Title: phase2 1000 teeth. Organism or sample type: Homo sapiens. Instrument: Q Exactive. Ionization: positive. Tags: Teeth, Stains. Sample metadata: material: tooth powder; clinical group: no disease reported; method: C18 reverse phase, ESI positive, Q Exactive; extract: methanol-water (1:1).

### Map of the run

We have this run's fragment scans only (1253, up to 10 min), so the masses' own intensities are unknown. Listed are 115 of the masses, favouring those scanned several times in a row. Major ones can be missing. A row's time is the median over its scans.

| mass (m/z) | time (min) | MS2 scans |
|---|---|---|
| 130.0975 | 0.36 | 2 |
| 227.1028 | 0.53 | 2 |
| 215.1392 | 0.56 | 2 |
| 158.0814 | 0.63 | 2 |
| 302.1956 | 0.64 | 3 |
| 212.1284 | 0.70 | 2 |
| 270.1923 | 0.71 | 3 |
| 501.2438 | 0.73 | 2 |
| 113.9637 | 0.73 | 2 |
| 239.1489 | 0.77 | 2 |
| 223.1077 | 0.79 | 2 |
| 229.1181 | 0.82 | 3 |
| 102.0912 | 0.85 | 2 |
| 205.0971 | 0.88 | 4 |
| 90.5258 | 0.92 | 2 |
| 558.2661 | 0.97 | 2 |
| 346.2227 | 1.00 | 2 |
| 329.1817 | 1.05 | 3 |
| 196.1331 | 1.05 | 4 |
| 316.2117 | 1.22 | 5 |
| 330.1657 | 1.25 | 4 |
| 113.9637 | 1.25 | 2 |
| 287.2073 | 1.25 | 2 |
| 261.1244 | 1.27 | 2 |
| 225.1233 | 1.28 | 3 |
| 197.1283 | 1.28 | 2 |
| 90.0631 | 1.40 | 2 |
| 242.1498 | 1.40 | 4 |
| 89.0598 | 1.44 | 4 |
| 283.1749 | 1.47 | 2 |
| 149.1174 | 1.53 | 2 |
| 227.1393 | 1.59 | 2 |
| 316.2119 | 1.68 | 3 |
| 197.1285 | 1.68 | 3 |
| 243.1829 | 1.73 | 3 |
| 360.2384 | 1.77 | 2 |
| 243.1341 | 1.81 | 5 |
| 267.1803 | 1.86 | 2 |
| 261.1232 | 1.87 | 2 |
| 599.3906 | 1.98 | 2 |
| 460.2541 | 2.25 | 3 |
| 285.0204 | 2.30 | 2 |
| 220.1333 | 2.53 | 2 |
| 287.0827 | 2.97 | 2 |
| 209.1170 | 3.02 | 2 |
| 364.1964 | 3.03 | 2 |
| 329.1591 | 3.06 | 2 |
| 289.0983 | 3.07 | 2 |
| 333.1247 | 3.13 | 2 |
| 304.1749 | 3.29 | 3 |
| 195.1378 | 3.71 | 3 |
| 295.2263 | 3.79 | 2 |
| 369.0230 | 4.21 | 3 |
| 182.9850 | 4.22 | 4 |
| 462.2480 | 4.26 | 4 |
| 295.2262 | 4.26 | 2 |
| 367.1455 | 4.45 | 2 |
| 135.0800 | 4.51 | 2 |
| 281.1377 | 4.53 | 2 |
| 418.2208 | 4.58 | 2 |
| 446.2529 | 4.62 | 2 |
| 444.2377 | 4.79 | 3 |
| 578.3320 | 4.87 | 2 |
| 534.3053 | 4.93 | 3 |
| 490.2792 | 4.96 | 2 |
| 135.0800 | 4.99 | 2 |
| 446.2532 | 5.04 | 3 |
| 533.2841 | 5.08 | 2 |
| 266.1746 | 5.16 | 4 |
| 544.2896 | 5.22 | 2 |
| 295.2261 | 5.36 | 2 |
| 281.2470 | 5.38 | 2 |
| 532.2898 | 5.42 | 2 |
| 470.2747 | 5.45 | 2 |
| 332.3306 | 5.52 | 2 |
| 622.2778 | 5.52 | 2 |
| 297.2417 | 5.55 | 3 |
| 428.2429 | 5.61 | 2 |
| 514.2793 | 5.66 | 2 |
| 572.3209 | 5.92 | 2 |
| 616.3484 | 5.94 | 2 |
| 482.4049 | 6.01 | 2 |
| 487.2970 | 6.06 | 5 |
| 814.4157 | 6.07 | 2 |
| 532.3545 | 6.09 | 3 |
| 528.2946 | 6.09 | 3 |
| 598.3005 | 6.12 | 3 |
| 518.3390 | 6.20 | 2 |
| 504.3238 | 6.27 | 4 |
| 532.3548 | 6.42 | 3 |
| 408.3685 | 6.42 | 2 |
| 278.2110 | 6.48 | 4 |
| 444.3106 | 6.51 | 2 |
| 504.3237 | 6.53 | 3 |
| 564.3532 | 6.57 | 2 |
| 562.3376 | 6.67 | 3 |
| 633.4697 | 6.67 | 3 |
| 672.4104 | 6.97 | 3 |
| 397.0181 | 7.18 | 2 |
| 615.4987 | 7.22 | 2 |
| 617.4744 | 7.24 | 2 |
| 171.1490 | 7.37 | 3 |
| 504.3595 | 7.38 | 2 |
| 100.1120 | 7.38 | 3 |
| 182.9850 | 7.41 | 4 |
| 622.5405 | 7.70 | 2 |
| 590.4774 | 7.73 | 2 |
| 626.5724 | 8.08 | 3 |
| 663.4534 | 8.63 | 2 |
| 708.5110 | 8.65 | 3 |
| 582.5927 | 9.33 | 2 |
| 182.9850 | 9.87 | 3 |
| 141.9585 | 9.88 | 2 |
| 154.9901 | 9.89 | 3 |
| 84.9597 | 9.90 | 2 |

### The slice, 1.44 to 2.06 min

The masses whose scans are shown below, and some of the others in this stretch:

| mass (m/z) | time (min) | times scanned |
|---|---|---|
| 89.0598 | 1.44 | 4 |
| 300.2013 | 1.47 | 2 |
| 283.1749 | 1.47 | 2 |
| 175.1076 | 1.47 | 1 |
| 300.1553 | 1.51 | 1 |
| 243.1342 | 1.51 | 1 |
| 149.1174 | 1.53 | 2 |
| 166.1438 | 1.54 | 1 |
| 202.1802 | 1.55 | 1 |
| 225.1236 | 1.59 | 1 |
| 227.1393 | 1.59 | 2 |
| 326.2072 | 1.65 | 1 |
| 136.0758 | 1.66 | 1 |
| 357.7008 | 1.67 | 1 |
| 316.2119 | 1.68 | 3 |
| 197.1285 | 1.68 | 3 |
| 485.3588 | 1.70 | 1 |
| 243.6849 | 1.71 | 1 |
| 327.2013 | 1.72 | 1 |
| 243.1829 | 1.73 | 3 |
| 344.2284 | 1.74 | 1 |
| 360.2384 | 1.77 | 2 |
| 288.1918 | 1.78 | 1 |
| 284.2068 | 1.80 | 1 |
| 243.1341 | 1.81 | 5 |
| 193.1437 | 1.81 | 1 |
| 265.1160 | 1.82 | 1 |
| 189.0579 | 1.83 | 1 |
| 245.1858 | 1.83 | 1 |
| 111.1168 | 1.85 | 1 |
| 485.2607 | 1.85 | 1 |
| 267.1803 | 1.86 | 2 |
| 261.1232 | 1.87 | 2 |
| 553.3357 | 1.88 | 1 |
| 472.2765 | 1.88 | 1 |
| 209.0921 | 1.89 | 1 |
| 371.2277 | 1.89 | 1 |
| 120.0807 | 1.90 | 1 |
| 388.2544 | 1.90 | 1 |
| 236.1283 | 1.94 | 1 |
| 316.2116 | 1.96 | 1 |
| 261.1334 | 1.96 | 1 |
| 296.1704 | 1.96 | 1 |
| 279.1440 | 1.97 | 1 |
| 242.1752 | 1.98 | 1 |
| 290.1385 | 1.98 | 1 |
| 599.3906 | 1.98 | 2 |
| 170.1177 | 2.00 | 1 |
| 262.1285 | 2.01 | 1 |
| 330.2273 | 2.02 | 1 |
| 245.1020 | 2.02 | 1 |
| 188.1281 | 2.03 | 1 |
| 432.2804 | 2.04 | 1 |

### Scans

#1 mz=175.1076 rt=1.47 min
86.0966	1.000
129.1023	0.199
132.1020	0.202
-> [M+H]+ of C7H14N2O3; a weak lead is 2-(carbamoylamino)-3-methylpentanoic acid, CCC(C)C(NC(N)=O)C(=O)O or something close to it. Likely class: Carboxylic acids and derivatives.
Assigned peaks: 132.1020: C6H14NO2+; 129.1023: C6H13N2O+; 86.0966: C5H12N+
Candidates for C7H14N2O3 [M+H]+, with the chance of each: 2-(carbamoylamino)-3-methylpentanoic acid, CCC(C)C(NC(N)=O)C(=O)O: 0.40; CC(C)CC(NC(N)=O)C(=O)O: 0.04; something else: 0.56

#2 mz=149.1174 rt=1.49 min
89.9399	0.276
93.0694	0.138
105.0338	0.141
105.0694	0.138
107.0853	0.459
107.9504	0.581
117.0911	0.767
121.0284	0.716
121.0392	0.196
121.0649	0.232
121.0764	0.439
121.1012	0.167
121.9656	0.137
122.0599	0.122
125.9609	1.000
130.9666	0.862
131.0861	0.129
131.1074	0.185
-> Tentative composition C7H17O3+. A better scan would help confirm this.

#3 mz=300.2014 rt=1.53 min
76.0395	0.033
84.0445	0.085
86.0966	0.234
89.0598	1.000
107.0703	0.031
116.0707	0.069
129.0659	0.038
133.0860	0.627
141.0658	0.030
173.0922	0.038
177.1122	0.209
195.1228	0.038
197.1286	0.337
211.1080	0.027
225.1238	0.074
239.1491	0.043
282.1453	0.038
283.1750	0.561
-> Composition C12H30NO7+; not identified further.
Assigned peaks: 283.1750: C12H27O7+; 239.1491: C10H23O6+; 133.0860: C6H13O3+; 89.0598: C4H9O2+

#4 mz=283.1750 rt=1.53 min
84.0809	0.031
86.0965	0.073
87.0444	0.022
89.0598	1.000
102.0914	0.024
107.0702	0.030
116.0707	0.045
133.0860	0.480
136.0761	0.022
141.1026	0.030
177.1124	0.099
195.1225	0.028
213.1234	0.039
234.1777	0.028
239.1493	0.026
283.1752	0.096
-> [M+H]+ of Hexaethylene glycol (C12H26O7); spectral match. OCCOCCOCCOCCOCCOCCO.
Assigned peaks: 283.1752: precursor; 239.1493: C10H23O6+; 195.1225: C8H19O5+ (piece *OCCOCCOCCOCCO); 177.1124: C8H17O4+ (piece *CCOCCOCCOCCO); 133.0860: C6H13O3+ (piece *CCOCCOCCO); 89.0598: C4H9O2+ (piece *CCOCCO); 87.0444: C4H7O2+

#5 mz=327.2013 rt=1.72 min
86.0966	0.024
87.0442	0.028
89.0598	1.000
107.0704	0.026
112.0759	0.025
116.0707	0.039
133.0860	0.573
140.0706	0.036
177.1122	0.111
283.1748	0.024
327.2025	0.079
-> Composition C14H31O8+; not identified further. Likely class: Organooxygen compounds.
Assigned peaks: 327.2025: precursor; 177.1122: C8H17O4+; 133.0860: C6H13O3+; 89.0598: C4H9O2+

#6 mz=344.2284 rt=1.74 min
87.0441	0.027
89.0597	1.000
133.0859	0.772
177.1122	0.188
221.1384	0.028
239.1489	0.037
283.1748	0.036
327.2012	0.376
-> [M+NH4]+ of C14H30O8: heptaethylene glycol, OCCOCCOCCOCCOCCOCCOCCO. Likely class: Organooxygen compounds.
Assigned peaks: 327.2012: C14H31O8+; 177.1122: C8H17O4+ (piece *CCOCCOCCOCCO); 133.0859: C6H13O3+ (piece *CCOCCOCCO); 89.0597: C4H9O2+ (piece *CCOCCO)
Candidates for C14H30O8 [M+NH4]+, with the chance of each: heptaethylene glycol, OCCOCCOCCOCCOCCOCCOCCO: 0.96; something else: 0.04

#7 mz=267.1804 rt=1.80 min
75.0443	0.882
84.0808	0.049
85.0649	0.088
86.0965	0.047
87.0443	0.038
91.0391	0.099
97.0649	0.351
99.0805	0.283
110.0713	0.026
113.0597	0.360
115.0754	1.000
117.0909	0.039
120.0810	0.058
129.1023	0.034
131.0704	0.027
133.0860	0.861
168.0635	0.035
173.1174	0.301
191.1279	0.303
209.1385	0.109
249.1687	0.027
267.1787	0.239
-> Composition C12H27O6+; not identified further.
Assigned peaks: 267.1787: precursor; 209.1385: C9H21O5+; 191.1279: C9H19O4+; 173.1174: C9H17O3+; 133.0860: C6H13O3+; 115.0754: C6H11O2+; 113.0597: C6H9O2+; 99.0805: C6H11O+; 97.0649: C6H9O+; 91.0391: C3H7O3+; 85.0649: C5H9O+; 75.0443: C3H7O2+

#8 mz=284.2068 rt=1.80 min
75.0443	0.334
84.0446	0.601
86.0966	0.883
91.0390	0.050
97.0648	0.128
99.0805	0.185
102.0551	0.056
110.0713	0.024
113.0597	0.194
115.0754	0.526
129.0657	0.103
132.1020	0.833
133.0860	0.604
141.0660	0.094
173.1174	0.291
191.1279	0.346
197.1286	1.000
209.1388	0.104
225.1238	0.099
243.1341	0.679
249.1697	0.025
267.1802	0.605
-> Tentative composition C12H30NO6+. A better scan would help confirm this.
Assigned peaks: 267.1802: C12H27O6+; 209.1388: C9H21O5+; 191.1279: C9H19O4+; 173.1174: C9H17O3+; 133.0860: C6H13O3+; 115.0754: C6H11O2+; 113.0597: C6H9O2+; 99.0805: C6H11O+; 97.0648: C6H9O+; 91.0390: C3H7O3+; 75.0443: C3H7O2+

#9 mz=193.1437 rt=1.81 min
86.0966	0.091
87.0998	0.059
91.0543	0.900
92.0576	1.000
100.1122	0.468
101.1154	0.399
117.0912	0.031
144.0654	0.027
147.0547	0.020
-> Composition C9H21O4+; not identified further. A better scan would help confirm this.

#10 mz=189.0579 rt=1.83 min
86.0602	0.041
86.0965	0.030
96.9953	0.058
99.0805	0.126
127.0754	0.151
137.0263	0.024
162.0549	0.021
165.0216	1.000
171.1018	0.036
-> Fragments with one fitting formula: 127.0754 C7H11O2+, 99.0805 C6H11O+.

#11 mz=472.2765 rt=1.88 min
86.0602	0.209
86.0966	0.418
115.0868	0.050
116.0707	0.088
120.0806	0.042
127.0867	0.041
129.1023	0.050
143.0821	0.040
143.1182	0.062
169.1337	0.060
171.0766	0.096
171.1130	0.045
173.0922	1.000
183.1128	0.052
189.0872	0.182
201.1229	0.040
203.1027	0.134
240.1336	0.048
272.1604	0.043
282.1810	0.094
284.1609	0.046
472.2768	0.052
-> Fragments with one fitting formula: 173.0922 C7H13N2O3+, 171.0766 C7H11N2O3+, 169.1337 C9H17N2O+, 143.1182 C7H15N2O+, 116.0707 C5H10NO2+, 115.0868 C5H11N2O+, 86.0966 C5H12N+, 86.0602 C4H8NO+. Candidate ion formulas, none certain: C21H38N5O7+ 0.20.

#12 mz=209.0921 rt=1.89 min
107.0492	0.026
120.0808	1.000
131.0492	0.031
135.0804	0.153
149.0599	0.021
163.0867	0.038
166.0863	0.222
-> [M+H]+ of C10H12N2O3, probably N-carbamoylphenylalanine, NC(=O)NC(Cc1ccccc1)C(=O)O. Likely class: Carboxylic acids and derivatives.
Assigned peaks: 166.0863: C9H12NO2+; 135.0804: C9H11O+; 120.0808: C8H10N+ phenylalanine immonium
Candidates for C10H12N2O3 [M+H]+, with the chance of each: N-carbamoylphenylalanine, NC(=O)NC(Cc1ccccc1)C(=O)O: 0.74; something else: 0.26

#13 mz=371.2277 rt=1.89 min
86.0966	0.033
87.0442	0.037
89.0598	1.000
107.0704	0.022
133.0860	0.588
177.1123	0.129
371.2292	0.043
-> Composition C16H35O9+; not identified further.
Assigned peaks: 371.2292: precursor; 177.1123: C8H17O4+; 133.0860: C6H13O3+; 89.0598: C4H9O2+

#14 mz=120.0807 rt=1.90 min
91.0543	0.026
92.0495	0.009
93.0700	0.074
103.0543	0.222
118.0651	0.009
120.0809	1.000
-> Composition C8H10N+; not identified further. Possibly formed in the source.
Assigned peaks: 120.0809: precursor; 103.0543: C8H7+; 93.0700: C7H9+; 92.0495: C6H6N+; 91.0543: C7H7+

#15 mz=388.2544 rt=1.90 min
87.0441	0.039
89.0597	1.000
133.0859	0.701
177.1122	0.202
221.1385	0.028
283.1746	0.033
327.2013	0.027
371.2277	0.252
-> [M+NH4]+ of C16H34O9: Octaethylene glycol, OCCOCCOCCOCCOCCOCCOCCOCCO. Likely class: Organooxygen compounds.
Assigned peaks: 371.2277: C16H35O9+; 177.1122: C8H17O4+ (piece *CCOCCOCCOCCO); 133.0859: C6H13O3+ (piece *CCOCCOCCO); 89.0597: C4H9O2+ (piece *CCOCCO)
Candidates for C16H34O9 [M+NH4]+, with the chance of each: Octaethylene glycol, OCCOCCOCCOCCOCCOCCOCCOCCO: 0.91; something else: 0.09

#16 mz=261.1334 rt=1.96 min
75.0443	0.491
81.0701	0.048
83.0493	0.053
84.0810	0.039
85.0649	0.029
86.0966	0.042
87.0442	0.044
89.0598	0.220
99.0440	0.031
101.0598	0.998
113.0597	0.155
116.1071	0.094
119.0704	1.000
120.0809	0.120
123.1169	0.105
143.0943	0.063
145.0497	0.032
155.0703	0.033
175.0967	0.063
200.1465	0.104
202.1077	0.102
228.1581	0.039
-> Candidate ion formulas, none certain: C12H21O6+ 0.54. If right, neutral C12H20O6, [M+H]+. If C12H21O6+: assigned product ions: 175.0967 C8H15O4+, 123.1169 C9H15+, 119.0704 C5H11O3+, 113.0597 C6H9O2+, 101.0598 C5H9O2+, 89.0598 C4H9O2+, 87.0442 C4H7O2+, 83.0493 C5H7O+, 81.0701 C6H9+, 75.0443 C3H7O2+.

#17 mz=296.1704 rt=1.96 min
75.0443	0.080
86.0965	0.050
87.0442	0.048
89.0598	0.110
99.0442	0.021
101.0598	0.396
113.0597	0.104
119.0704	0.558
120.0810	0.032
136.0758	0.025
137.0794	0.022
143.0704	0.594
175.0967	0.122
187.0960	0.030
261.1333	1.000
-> Composition C12H26NO7+; not identified further.
Assigned peaks: 261.1333: C12H21O6+; 175.0967: C8H15O4+; 143.0704: C7H11O3+; 119.0704: C5H11O3+; 113.0597: C6H9O2+; 101.0598: C5H9O2+; 89.0598: C4H9O2+; 87.0442: C4H7O2+; 75.0443: C3H7O2+

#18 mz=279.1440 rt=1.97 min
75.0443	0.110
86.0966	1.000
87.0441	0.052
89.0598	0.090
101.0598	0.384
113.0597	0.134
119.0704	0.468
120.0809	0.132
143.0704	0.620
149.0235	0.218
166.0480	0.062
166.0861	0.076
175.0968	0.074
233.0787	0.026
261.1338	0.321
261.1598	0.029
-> Neutral losses: H2O to 261.1338. Fragments with one fitting formula: 143.0704 C7H11O3+, 120.0809 C8H10N+, 119.0704 C5H11O3+, 113.0597 C6H9O2+, 101.0598 C5H9O2+, 89.0598 C4H9O2+, 87.0441 C4H7O2+, 86.0966 C5H12N+, 75.0443 C3H7O2+. Candidate ion formulas, none certain: C13H19N4O3+ 0.17.

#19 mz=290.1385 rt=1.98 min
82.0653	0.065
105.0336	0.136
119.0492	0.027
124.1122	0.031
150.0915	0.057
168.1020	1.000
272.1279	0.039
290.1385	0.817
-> Benzoylecgonine, C16H19NO4, [M+H]+, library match (level 2). SMILES CN1C2CCC1C(C(=O)O)C(OC(=O)c1ccccc1)C2. Belongs to Benzene and substituted derivatives.
Assigned peaks: 290.1385: precursor; 272.1279: C16H18NO3+; 168.1020: C9H14NO2+ (piece *C1CC2CCC(C1C(=O)O)N2C); 150.0915: C9H12NO+; 124.1122: C8H14N+; 119.0492: C8H7O+; 105.0336: C7H5O+ benzoyl; 82.0653: C5H8N+

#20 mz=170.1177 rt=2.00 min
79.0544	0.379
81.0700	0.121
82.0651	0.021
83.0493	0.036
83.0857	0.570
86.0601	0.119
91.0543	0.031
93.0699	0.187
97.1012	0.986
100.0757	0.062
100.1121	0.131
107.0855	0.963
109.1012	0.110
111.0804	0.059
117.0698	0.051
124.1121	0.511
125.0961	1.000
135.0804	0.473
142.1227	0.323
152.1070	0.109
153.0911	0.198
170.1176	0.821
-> Composition C9H16NO2+; not identified further.
Assigned peaks: 170.1176: precursor; 153.0911: C9H13O2+; 152.1070: C9H14NO+; 142.1227: C8H16NO+; 135.0804: C9H11O+; 125.0961: C8H13O+; 124.1121: C8H14N+; 117.0698: C9H9+; 111.0804: C7H11O+; 109.1012: C8H13+; 107.0855: C8H11+; 100.1121: C6H14N+; 100.0757: C5H10NO+; 97.1012: C7H13+; 93.0699: C7H9+; 86.0601: C4H8NO+; 83.0857: C6H11+; 81.0700: C6H9+; 79.0544: C6H7+

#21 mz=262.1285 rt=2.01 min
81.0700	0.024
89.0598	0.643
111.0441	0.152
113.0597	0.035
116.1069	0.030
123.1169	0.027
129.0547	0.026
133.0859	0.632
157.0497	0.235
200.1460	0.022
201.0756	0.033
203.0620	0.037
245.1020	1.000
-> Composition C11H20NO6+; not identified further.
Assigned peaks: 245.1020: C11H17O6+; 157.0497: C7H9O4+; 133.0859: C6H13O3+; 111.0441: C6H7O2+; 89.0598: C4H9O2+

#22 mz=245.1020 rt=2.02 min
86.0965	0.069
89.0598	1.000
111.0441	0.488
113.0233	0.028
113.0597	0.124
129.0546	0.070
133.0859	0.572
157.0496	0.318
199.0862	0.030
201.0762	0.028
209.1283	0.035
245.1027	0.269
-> Tentative composition C11H17O6+.
Assigned peaks: 245.1027: precursor; 157.0496: C7H9O4+; 133.0859: C6H13O3+; 129.0546: C6H9O3+; 113.0597: C6H9O2+; 111.0441: C6H7O2+; 89.0598: C4H9O2+

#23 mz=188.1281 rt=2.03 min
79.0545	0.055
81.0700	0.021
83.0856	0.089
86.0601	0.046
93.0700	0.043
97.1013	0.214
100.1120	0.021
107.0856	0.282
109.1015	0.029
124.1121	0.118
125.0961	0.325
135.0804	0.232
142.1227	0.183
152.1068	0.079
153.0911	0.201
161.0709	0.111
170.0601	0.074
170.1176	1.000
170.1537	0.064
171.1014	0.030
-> Tentatively 9-amino-9-oxononanoic acid, NC(=O)CCCCCCCC(=O)O (C9H17NO3, [M+H]+). Likely class: Fatty Acyls.
Assigned peaks: 170.1176: C9H16NO2+; 153.0911: C9H13O2+; 152.1068: C9H14NO+; 142.1227: C8H16NO+; 135.0804: C9H11O+; 125.0961: C8H13O+; 124.1121: C8H14N+; 107.0856: C8H11+; 97.1013: C7H13+; 93.0700: C7H9+; 86.0601: C4H8NO+; 83.0856: C6H11+; 79.0545: C6H7+
Candidates for C9H17NO3 [M+H]+, with the chance of each: 9-amino-9-oxononanoic acid, NC(=O)CCCCCCCC(=O)O: 0.53; 8-amino-7-oxononanoic acid, CC(N)C(=O)CCCCCC(=O)O: 0.07; 8-amino-2-methyl-8-oxooctanoic acid, CC(CCCCCC(N)=O)C(=O)O: 0.05; something else: 0.35

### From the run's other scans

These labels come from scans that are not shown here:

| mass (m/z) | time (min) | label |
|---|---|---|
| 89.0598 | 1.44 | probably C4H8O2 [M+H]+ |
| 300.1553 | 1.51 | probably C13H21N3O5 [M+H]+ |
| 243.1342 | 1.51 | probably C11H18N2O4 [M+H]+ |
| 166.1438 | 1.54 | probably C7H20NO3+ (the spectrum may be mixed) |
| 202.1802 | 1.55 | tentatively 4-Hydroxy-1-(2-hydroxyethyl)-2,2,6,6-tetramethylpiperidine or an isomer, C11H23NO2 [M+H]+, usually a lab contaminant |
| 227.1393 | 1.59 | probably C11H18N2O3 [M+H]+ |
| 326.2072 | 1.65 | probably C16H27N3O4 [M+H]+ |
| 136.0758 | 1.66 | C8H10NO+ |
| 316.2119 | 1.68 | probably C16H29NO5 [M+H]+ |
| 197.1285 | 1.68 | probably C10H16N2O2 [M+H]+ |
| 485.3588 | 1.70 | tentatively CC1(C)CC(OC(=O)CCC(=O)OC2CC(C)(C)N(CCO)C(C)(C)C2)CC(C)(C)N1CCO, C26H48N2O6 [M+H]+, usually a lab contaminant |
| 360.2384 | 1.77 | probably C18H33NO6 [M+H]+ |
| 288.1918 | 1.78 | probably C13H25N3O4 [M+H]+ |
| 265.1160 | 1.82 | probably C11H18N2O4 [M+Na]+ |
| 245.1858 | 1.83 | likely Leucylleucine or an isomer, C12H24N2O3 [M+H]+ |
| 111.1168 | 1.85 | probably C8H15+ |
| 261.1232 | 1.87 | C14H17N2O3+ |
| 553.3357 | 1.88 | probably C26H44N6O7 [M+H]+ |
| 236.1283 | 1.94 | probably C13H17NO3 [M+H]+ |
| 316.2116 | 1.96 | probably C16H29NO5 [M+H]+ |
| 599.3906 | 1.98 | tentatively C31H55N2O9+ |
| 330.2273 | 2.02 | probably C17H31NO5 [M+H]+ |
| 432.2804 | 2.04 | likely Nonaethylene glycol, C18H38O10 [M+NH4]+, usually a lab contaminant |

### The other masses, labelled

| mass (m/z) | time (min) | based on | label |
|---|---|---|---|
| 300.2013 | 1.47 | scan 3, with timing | probably [M+NH4]+ of the molecule that gives 283.1749 (putatively Hexaethylene glycol), usually a lab contaminant |
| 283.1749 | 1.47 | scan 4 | putatively Hexaethylene glycol, C12H26O7 [M+H]+, usually a lab contaminant |
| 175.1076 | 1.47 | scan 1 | tentatively 2-(carbamoylamino)-3-methylpentanoic acid or an isomer, C7H14N2O3 [M+H]+ |
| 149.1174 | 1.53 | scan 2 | tentatively C7H17O3+ |
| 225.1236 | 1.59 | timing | probably [M+H-H2O]+ of the molecule that gives 243.1342 (C11H18N2O4) |
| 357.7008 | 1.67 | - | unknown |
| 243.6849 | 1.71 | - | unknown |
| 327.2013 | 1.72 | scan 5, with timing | probably [M+H]+ of the molecule that gives 344.2284 (heptaethylene glycol), usually a lab contaminant |
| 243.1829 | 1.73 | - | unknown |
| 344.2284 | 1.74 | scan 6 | heptaethylene glycol, C14H30O8 [M+NH4]+, usually a lab contaminant |
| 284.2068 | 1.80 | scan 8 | tentatively C12H30NO6+ |
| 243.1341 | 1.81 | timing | probably [M+H]+ of the molecule that gives 265.1160 (C11H18N2O4) |
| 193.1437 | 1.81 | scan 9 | probably C9H21O4+ |
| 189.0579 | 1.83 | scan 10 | unknown |
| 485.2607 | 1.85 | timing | probably [2M+H]+ of the molecule that gives 265.1160 (C11H18N2O4) |
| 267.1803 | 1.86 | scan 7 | C12H27O6+ |
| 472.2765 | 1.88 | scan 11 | unknown |
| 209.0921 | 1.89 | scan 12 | likely N-carbamoylphenylalanine, C10H12N2O3 [M+H]+ |
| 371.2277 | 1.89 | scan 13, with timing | probably [M+H]+ of the molecule that gives 388.2544 (Octaethylene glycol), usually a lab contaminant |
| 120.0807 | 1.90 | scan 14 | C8H10N+ |
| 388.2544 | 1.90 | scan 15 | Octaethylene glycol, C16H34O9 [M+NH4]+, usually a lab contaminant |
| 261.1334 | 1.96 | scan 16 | unknown |
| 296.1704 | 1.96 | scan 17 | C12H26NO7+ |
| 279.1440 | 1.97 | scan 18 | unknown |
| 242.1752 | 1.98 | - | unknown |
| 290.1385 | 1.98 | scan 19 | putatively Benzoylecgonine, C16H19NO4 [M+H]+ |
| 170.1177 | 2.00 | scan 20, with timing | probably [M+H-H2O]+ of the molecule that gives 188.1281 (tentatively 9-amino-9-oxononanoic acid) |
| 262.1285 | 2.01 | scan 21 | C11H20NO6+ |
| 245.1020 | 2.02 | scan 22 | tentatively C11H17O6+ |
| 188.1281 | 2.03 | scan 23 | tentatively 9-amino-9-oxononanoic acid, C9H17NO3 [M+H]+ |

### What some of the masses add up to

- At 1.47 min, 2 masses probably come from one molecule, putatively Hexaethylene glycol (C12H26O7), usually a lab contaminant: 283.1749 [M+H]+ and 300.2013 [M+NH4]+.
- At 1.51 min, 2 masses probably come from one molecule, C11H18N2O4: 243.1342 [M+H]+ and 225.1236 [M+H-H2O]+.
- At 1.74 min, 2 masses probably come from one molecule, heptaethylene glycol (C14H30O8), usually a lab contaminant: 344.2284 [M+NH4]+ and 327.2013 [M+H]+.
- At 1.82 min, 3 masses probably come from one molecule, C11H18N2O4: 265.1160 [M+Na]+, 243.1341 [M+H]+ and 485.2607 [2M+H]+.
- At 1.90 min, 2 masses probably come from one molecule, Octaethylene glycol (C16H34O9), usually a lab contaminant: 388.2544 [M+NH4]+ and 371.2277 [M+H]+.
- At 2.03 min, 2 masses probably come from one molecule, tentatively 9-amino-9-oxononanoic acid (C9H17NO3): 188.1281 [M+H]+ and 170.1177 [M+H-H2O]+.